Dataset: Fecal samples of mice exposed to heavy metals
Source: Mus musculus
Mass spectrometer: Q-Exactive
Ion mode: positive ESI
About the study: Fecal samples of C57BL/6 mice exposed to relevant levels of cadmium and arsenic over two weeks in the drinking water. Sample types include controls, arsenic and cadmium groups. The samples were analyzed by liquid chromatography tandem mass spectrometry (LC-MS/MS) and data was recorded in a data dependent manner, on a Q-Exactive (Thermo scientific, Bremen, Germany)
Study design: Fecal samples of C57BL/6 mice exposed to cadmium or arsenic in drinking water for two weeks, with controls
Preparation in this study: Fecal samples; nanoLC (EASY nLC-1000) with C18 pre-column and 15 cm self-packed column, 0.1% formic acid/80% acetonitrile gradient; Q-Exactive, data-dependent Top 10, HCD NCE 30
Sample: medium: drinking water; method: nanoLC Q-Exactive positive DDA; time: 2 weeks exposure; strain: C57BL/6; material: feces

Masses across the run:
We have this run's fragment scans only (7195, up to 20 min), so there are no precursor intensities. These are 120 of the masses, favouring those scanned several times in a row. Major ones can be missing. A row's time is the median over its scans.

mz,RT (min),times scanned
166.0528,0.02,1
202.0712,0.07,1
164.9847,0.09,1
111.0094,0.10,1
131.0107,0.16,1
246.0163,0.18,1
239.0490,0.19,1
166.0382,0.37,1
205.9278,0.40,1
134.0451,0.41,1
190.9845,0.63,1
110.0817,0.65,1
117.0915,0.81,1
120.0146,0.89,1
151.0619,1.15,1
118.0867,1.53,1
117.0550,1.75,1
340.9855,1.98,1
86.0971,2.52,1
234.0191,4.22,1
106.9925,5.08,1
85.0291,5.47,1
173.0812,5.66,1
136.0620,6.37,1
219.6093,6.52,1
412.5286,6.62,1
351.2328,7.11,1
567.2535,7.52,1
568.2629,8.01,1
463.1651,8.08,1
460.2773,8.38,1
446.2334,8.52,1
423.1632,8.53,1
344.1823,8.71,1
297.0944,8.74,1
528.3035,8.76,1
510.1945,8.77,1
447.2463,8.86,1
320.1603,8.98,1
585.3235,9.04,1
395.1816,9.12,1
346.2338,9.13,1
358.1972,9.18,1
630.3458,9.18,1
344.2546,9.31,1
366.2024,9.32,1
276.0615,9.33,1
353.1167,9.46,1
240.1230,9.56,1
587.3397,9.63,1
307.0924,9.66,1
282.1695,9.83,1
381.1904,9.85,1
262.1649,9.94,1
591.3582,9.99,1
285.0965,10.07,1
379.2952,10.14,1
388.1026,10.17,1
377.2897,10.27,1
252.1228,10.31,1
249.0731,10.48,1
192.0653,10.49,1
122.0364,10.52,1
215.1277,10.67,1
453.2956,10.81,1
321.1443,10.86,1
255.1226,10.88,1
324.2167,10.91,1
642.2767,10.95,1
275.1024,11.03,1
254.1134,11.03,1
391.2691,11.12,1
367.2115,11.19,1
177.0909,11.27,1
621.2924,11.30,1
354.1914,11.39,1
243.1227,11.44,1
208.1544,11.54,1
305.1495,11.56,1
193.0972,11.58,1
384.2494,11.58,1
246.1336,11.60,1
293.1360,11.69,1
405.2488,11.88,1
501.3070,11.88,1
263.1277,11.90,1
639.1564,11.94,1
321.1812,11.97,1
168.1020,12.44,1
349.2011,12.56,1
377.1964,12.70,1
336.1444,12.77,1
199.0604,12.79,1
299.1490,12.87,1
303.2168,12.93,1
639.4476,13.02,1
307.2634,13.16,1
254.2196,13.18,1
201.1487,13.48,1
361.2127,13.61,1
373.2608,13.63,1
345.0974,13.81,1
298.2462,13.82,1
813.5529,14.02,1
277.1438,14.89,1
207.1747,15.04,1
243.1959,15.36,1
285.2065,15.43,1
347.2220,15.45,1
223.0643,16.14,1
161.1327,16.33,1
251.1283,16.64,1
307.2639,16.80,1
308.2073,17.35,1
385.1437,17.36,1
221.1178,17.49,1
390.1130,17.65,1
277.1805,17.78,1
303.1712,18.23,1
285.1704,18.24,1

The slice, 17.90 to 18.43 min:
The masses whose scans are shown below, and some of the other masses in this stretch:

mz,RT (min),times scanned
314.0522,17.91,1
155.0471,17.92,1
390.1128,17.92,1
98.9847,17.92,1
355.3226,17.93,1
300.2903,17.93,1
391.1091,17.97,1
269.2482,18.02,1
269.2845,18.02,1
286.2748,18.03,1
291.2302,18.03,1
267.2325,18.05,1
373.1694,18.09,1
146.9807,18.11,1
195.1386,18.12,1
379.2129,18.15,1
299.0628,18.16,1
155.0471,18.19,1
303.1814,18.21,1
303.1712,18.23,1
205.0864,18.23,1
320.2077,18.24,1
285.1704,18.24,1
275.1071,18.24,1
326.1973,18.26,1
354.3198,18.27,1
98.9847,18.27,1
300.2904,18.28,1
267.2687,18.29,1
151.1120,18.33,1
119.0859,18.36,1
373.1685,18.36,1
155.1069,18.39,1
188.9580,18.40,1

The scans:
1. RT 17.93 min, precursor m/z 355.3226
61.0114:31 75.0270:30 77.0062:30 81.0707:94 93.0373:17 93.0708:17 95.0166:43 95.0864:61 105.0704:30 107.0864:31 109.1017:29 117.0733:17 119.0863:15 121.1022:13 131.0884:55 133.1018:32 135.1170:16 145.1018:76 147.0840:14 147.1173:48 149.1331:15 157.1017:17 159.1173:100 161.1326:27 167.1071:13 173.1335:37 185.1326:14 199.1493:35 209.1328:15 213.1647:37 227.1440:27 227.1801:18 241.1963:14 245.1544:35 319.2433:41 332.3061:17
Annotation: By mass alone: 149.1331 C11H17+, 147.1173 C11H15+, 145.1018 C11H13+, 135.1170 C10H15+, 133.1018 C10H13+, 121.1022 C9H13+, 119.0863 C9H11+, 109.1017 C8H13+, 107.0864 C8H11+, 105.0704 C8H9+, 95.0864 C7H11+, 93.0708 C7H9+, 81.0707 C6H9+. Ranked ion formulas (unconfirmed): C22H43O3+ 0.19.

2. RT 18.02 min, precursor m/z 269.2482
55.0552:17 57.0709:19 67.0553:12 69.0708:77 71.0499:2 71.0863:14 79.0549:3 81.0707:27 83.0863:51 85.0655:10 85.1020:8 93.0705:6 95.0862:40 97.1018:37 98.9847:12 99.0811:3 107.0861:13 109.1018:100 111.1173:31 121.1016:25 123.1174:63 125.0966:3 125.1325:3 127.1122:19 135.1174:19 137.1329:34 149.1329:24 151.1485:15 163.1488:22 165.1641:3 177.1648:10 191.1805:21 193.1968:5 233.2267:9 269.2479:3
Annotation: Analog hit: FA 16:1 | [M+H]+ | delta +14.0157 | +CH2. Ion C17H33O2+, neutral C17H32O2. Likely change: one more CH2 (methylated form or homolog). The scaffold is a hypothesis.
Peaks: m/z 269.2479 C17H33O2+ (precursor) | m/z 233.2267 C17H29+ | m/z 191.1805 C14H23+ | m/z 165.1641 C12H21+ | m/z 151.1485 C11H19+ | m/z 137.1329 C10H17+ | m/z 135.1174 C10H15+ | m/z 127.1122 C8H15O+ | m/z 125.1325 C9H17+ | m/z 125.0966 C8H13O+ | m/z 123.1174 C9H15+ | m/z 121.1016 C9H13+ | m/z 111.1173 C8H15+ | m/z 109.1018 C8H13+ | m/z 107.0861 C8H11+ | m/z 99.0811 C6H11O+ | m/z 97.1018 C7H13+ | m/z 95.0862 C7H11+ | m/z 93.0705 C7H9+ | m/z 85.1020 C6H13+ | m/z 85.0655 C5H9O+ | m/z 83.0863 C6H11+ | m/z 81.0707 C6H9+ | m/z 79.0549 C6H7+ | m/z 71.0863 C5H11+ | m/z 71.0499 C4H7O+ | m/z 69.0708 C5H9+ | m/z 67.0553 C5H7+ | m/z 57.0709 C4H9+ | m/z 55.0552 C4H7+

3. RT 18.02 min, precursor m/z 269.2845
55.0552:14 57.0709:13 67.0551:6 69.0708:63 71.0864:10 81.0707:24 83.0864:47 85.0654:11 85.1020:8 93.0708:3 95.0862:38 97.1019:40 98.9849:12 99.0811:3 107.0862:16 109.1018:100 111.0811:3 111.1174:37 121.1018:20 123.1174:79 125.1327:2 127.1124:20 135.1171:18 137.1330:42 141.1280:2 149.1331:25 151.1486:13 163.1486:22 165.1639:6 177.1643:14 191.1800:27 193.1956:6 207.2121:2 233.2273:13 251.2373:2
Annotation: Ion C18H37O+, likely [M+H]+ of C18H36O; structure open. (p = 0.92).
Peaks: m/z 137.1330 C10H17+ | m/z 127.1124 C8H15O+ | m/z 123.1174 C9H15+ | m/z 111.1174 C8H15+ | m/z 109.1018 C8H13+ | m/z 97.1019 C7H13+ | m/z 95.0862 C7H11+ | m/z 85.1020 C6H13+ | m/z 85.0654 C5H9O+ | m/z 83.0864 C6H11+ | m/z 81.0707 C6H9+ | m/z 71.0864 C5H11+ | m/z 69.0708 C5H9+ | m/z 67.0551 C5H7+ | m/z 57.0709 C4H9+ | m/z 55.0552 C4H7+

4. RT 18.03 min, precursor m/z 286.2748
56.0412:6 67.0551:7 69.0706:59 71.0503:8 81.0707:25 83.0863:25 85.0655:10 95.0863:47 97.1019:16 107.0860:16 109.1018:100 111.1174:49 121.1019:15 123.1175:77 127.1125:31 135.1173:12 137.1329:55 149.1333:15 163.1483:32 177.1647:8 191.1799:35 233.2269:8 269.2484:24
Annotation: Comes out with scan 2, and the two masses fit one molecule, C17H32O2, as [M+H]+ there and [M+NH4]+ here. So this ion is probably C17H36NO2+.
Peaks: m/z 269.2484 C17H33O2+ | m/z 233.2269 C17H29+ | m/z 191.1799 C14H23+ | m/z 149.1333 C11H17+ | m/z 137.1329 C10H17+ | m/z 135.1173 C10H15+ | m/z 127.1125 C8H15O+ | m/z 123.1175 C9H15+ | m/z 121.1019 C9H13+ | m/z 111.1174 C8H15+ | m/z 109.1018 C8H13+ | m/z 107.0860 C8H11+ | m/z 97.1019 C7H13+ | m/z 95.0863 C7H11+ | m/z 85.0655 C5H9O+ | m/z 83.0863 C6H11+ | m/z 81.0707 C6H9+ | m/z 71.0503 C4H7O+ | m/z 69.0706 C5H9+ | m/z 67.0551 C5H7+

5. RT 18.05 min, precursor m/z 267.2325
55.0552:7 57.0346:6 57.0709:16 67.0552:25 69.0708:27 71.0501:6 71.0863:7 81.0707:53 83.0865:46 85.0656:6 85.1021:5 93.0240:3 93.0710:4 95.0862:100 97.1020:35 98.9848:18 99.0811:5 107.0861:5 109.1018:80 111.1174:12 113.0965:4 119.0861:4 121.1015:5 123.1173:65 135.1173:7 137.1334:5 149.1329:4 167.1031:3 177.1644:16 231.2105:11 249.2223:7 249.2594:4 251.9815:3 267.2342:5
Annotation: Ion formula C17H31O2+; adduct and structure open. (p = 1.00).
Peaks: m/z 267.2342 C17H31O2+ (precursor) | m/z 249.2223 C17H29O+ | m/z 231.2105 C17H27+ | m/z 177.1644 C13H21+ | m/z 149.1329 C11H17+ | m/z 137.1334 C10H17+ | m/z 135.1173 C10H15+ | m/z 123.1173 C9H15+ | m/z 121.1015 C9H13+ | m/z 111.1174 C8H15+ | m/z 109.1018 C8H13+ | m/z 107.0861 C8H11+ | m/z 99.0811 C6H11O+ | m/z 97.1020 C7H13+ | m/z 95.0862 C7H11+ | m/z 85.1021 C6H13+ | m/z 85.0656 C5H9O+ | m/z 83.0865 C6H11+ | m/z 81.0707 C6H9+ | m/z 71.0863 C5H11+ | m/z 71.0501 C4H7O+ | m/z 69.0708 C5H9+ | m/z 67.0552 C5H7+ | m/z 57.0709 C4H9+ | m/z 57.0346 C3H5O+ | m/z 55.0552 C4H7+

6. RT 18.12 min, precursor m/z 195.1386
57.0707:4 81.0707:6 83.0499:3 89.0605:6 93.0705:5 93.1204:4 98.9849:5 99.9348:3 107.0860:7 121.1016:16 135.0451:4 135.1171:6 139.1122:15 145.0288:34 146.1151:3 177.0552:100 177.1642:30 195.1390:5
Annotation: Ion C12H19O2+, likely [M+H]+ of C12H18O2; structure open. Much of the strong signal is not assigned to this ion.

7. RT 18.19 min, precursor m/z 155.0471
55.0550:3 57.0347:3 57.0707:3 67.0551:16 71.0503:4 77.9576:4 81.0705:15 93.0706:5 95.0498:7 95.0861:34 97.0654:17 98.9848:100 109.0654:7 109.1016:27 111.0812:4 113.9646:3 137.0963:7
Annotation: Tentative composition C4H12O4P+. This spectrum alone may not be enough to confirm it. Much of the strong signal is not assigned to this ion.

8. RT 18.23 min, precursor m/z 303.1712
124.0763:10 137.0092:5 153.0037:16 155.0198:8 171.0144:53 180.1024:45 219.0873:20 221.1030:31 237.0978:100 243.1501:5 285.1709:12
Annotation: Tentative composition C17H23N2O3+. This spectrum alone may not be enough to confirm it.

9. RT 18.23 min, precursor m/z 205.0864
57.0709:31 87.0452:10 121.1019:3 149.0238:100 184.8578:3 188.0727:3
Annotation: Ion formula C12H13O3+; adduct and structure open. (p = 1.00).
Peaks: m/z 149.0238 C8H5O3+ | m/z 87.0452 C4H7O2+ | m/z 57.0709 C4H9+

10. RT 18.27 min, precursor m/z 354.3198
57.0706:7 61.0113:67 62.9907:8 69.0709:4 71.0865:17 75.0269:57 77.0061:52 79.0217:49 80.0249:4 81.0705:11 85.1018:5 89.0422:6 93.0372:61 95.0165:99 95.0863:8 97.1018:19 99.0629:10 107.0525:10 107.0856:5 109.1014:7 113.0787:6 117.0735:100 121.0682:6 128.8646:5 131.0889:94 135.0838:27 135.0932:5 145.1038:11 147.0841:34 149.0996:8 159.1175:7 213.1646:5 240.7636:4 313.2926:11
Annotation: By mass alone: 109.1014 C8H13+, 107.0856 C8H11+, 97.1018 C7H13+, 95.0863 C7H11+, 85.1018 C6H13+, 81.0705 C6H9+, 71.0865 C5H11+, 57.0706 C4H9+.

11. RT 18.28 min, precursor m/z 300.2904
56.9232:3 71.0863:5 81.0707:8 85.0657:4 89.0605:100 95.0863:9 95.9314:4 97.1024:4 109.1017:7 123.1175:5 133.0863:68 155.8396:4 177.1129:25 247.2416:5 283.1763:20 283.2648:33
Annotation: Ion formula C18H38NO2+; adduct and structure open. (p = 1.00).
Peaks: m/z 283.2648 C18H35O2+ | m/z 123.1175 C9H15+ | m/z 109.1017 C8H13+ | m/z 95.0863 C7H11+ | m/z 81.0707 C6H9+ | m/z 71.0863 C5H11+

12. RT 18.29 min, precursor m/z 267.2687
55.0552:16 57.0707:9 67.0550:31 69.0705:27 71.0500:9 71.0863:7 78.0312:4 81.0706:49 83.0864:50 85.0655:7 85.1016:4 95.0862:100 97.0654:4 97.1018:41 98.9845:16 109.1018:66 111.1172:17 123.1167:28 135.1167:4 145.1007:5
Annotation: A weak lead: FOH 18:2, C18H34O, [M+H]+. (p = 0.53).
Peaks: m/z 123.1167 C9H15+ | m/z 111.1172 C8H15+ | m/z 109.1018 C8H13+ | m/z 97.1018 C7H13+ | m/z 95.0862 C7H11+ | m/z 85.0655 C5H9O+ | m/z 83.0864 C6H11+ | m/z 81.0706 C6H9+ | m/z 71.0863 C5H11+ | m/z 71.0500 C4H7O+ | m/z 69.0705 C5H9+ | m/z 67.0550 C5H7+ | m/z 57.0707 C4H9+ | m/z 55.0552 C4H7+

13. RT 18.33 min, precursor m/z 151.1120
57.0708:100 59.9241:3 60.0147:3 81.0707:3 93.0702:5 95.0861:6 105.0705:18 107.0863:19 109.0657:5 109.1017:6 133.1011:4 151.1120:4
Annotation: Ion formula C10H15O+; adduct and structure open. (p = 1.00).
Peaks: m/z 151.1120 C10H15O+ (precursor) | m/z 133.1011 C10H13+ | m/z 109.1017 C8H13+ | m/z 109.0657 C7H9O+ | m/z 107.0863 C8H11+ | m/z 105.0705 C8H9+ | m/z 95.0861 C7H11+ | m/z 93.0702 C7H9+ | m/z 57.0708 C4H9+

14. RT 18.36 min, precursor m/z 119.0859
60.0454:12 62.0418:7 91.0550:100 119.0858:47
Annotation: Ion formula C9H11+; adduct and structure open. (p = 1.00).
Peaks: m/z 119.0858 C9H11+ (precursor) | m/z 91.0550 C7H7+

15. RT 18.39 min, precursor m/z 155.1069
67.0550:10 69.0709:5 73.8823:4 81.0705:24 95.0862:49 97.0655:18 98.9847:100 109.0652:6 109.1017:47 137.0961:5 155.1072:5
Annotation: Ion C9H15O2+, likely [M+H]+ of C9H14O2; structure open. (p = 0.86).
Peaks: m/z 155.1072 C9H15O2+ (precursor) | m/z 137.0961 C9H13O+ | m/z 109.1017 C8H13+ | m/z 109.0652 C7H9O+ | m/z 97.0655 C6H9O+ | m/z 95.0862 C7H11+ | m/z 81.0705 C6H9+ | m/z 69.0709 C5H9+ | m/z 67.0550 C5H7+

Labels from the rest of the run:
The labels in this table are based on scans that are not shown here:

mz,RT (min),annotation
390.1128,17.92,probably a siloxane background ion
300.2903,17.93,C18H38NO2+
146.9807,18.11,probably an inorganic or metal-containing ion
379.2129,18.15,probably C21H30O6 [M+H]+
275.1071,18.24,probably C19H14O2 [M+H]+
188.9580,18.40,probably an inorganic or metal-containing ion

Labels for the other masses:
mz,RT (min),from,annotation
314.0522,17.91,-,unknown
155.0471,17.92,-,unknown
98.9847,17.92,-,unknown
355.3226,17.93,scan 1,unknown
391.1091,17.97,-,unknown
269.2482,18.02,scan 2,probably C17H32O2 [M+H]+
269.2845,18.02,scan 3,probably C18H36O [M+H]+
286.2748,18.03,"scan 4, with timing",probably [M+NH4]+ of the molecule that gives 269.2482 (C17H32O2)
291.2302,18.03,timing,probably [M+Na]+ of the molecule that gives 269.2482 (C17H32O2)
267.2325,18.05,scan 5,C17H31O2+
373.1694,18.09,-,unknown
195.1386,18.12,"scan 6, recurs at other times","probably C12H18O2 [M+H]+ (the spectrum may be mixed) (perhaps background, or a peak's tail)"
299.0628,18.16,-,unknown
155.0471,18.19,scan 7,tentatively C4H12O4P+ (the spectrum may be mixed)
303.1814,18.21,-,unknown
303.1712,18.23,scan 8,tentatively C17H23N2O3+
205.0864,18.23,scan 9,C12H13O3+
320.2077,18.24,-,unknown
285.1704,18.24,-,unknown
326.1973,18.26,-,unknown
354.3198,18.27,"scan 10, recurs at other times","unknown (perhaps background, or a peak's tail)"
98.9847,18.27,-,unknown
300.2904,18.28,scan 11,C18H38NO2+
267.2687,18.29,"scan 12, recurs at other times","tentatively FOH 18:2, C18H34O [M+H]+ (perhaps background, or a peak's tail)"
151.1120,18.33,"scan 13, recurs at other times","C10H15O+ (perhaps background, or a peak's tail)"
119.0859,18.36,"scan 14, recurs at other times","C9H11+ (perhaps background, or a peak's tail)"
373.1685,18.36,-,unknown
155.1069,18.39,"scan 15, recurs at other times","probably C9H14O2 [M+H]+ (perhaps background, or a peak's tail)"

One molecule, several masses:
- At 18.02 min, 3 masses probably come from one molecule, C17H32O2: 269.2482 [M+H]+, 291.2302 [M+Na]+ and 286.2748 [M+NH4]+.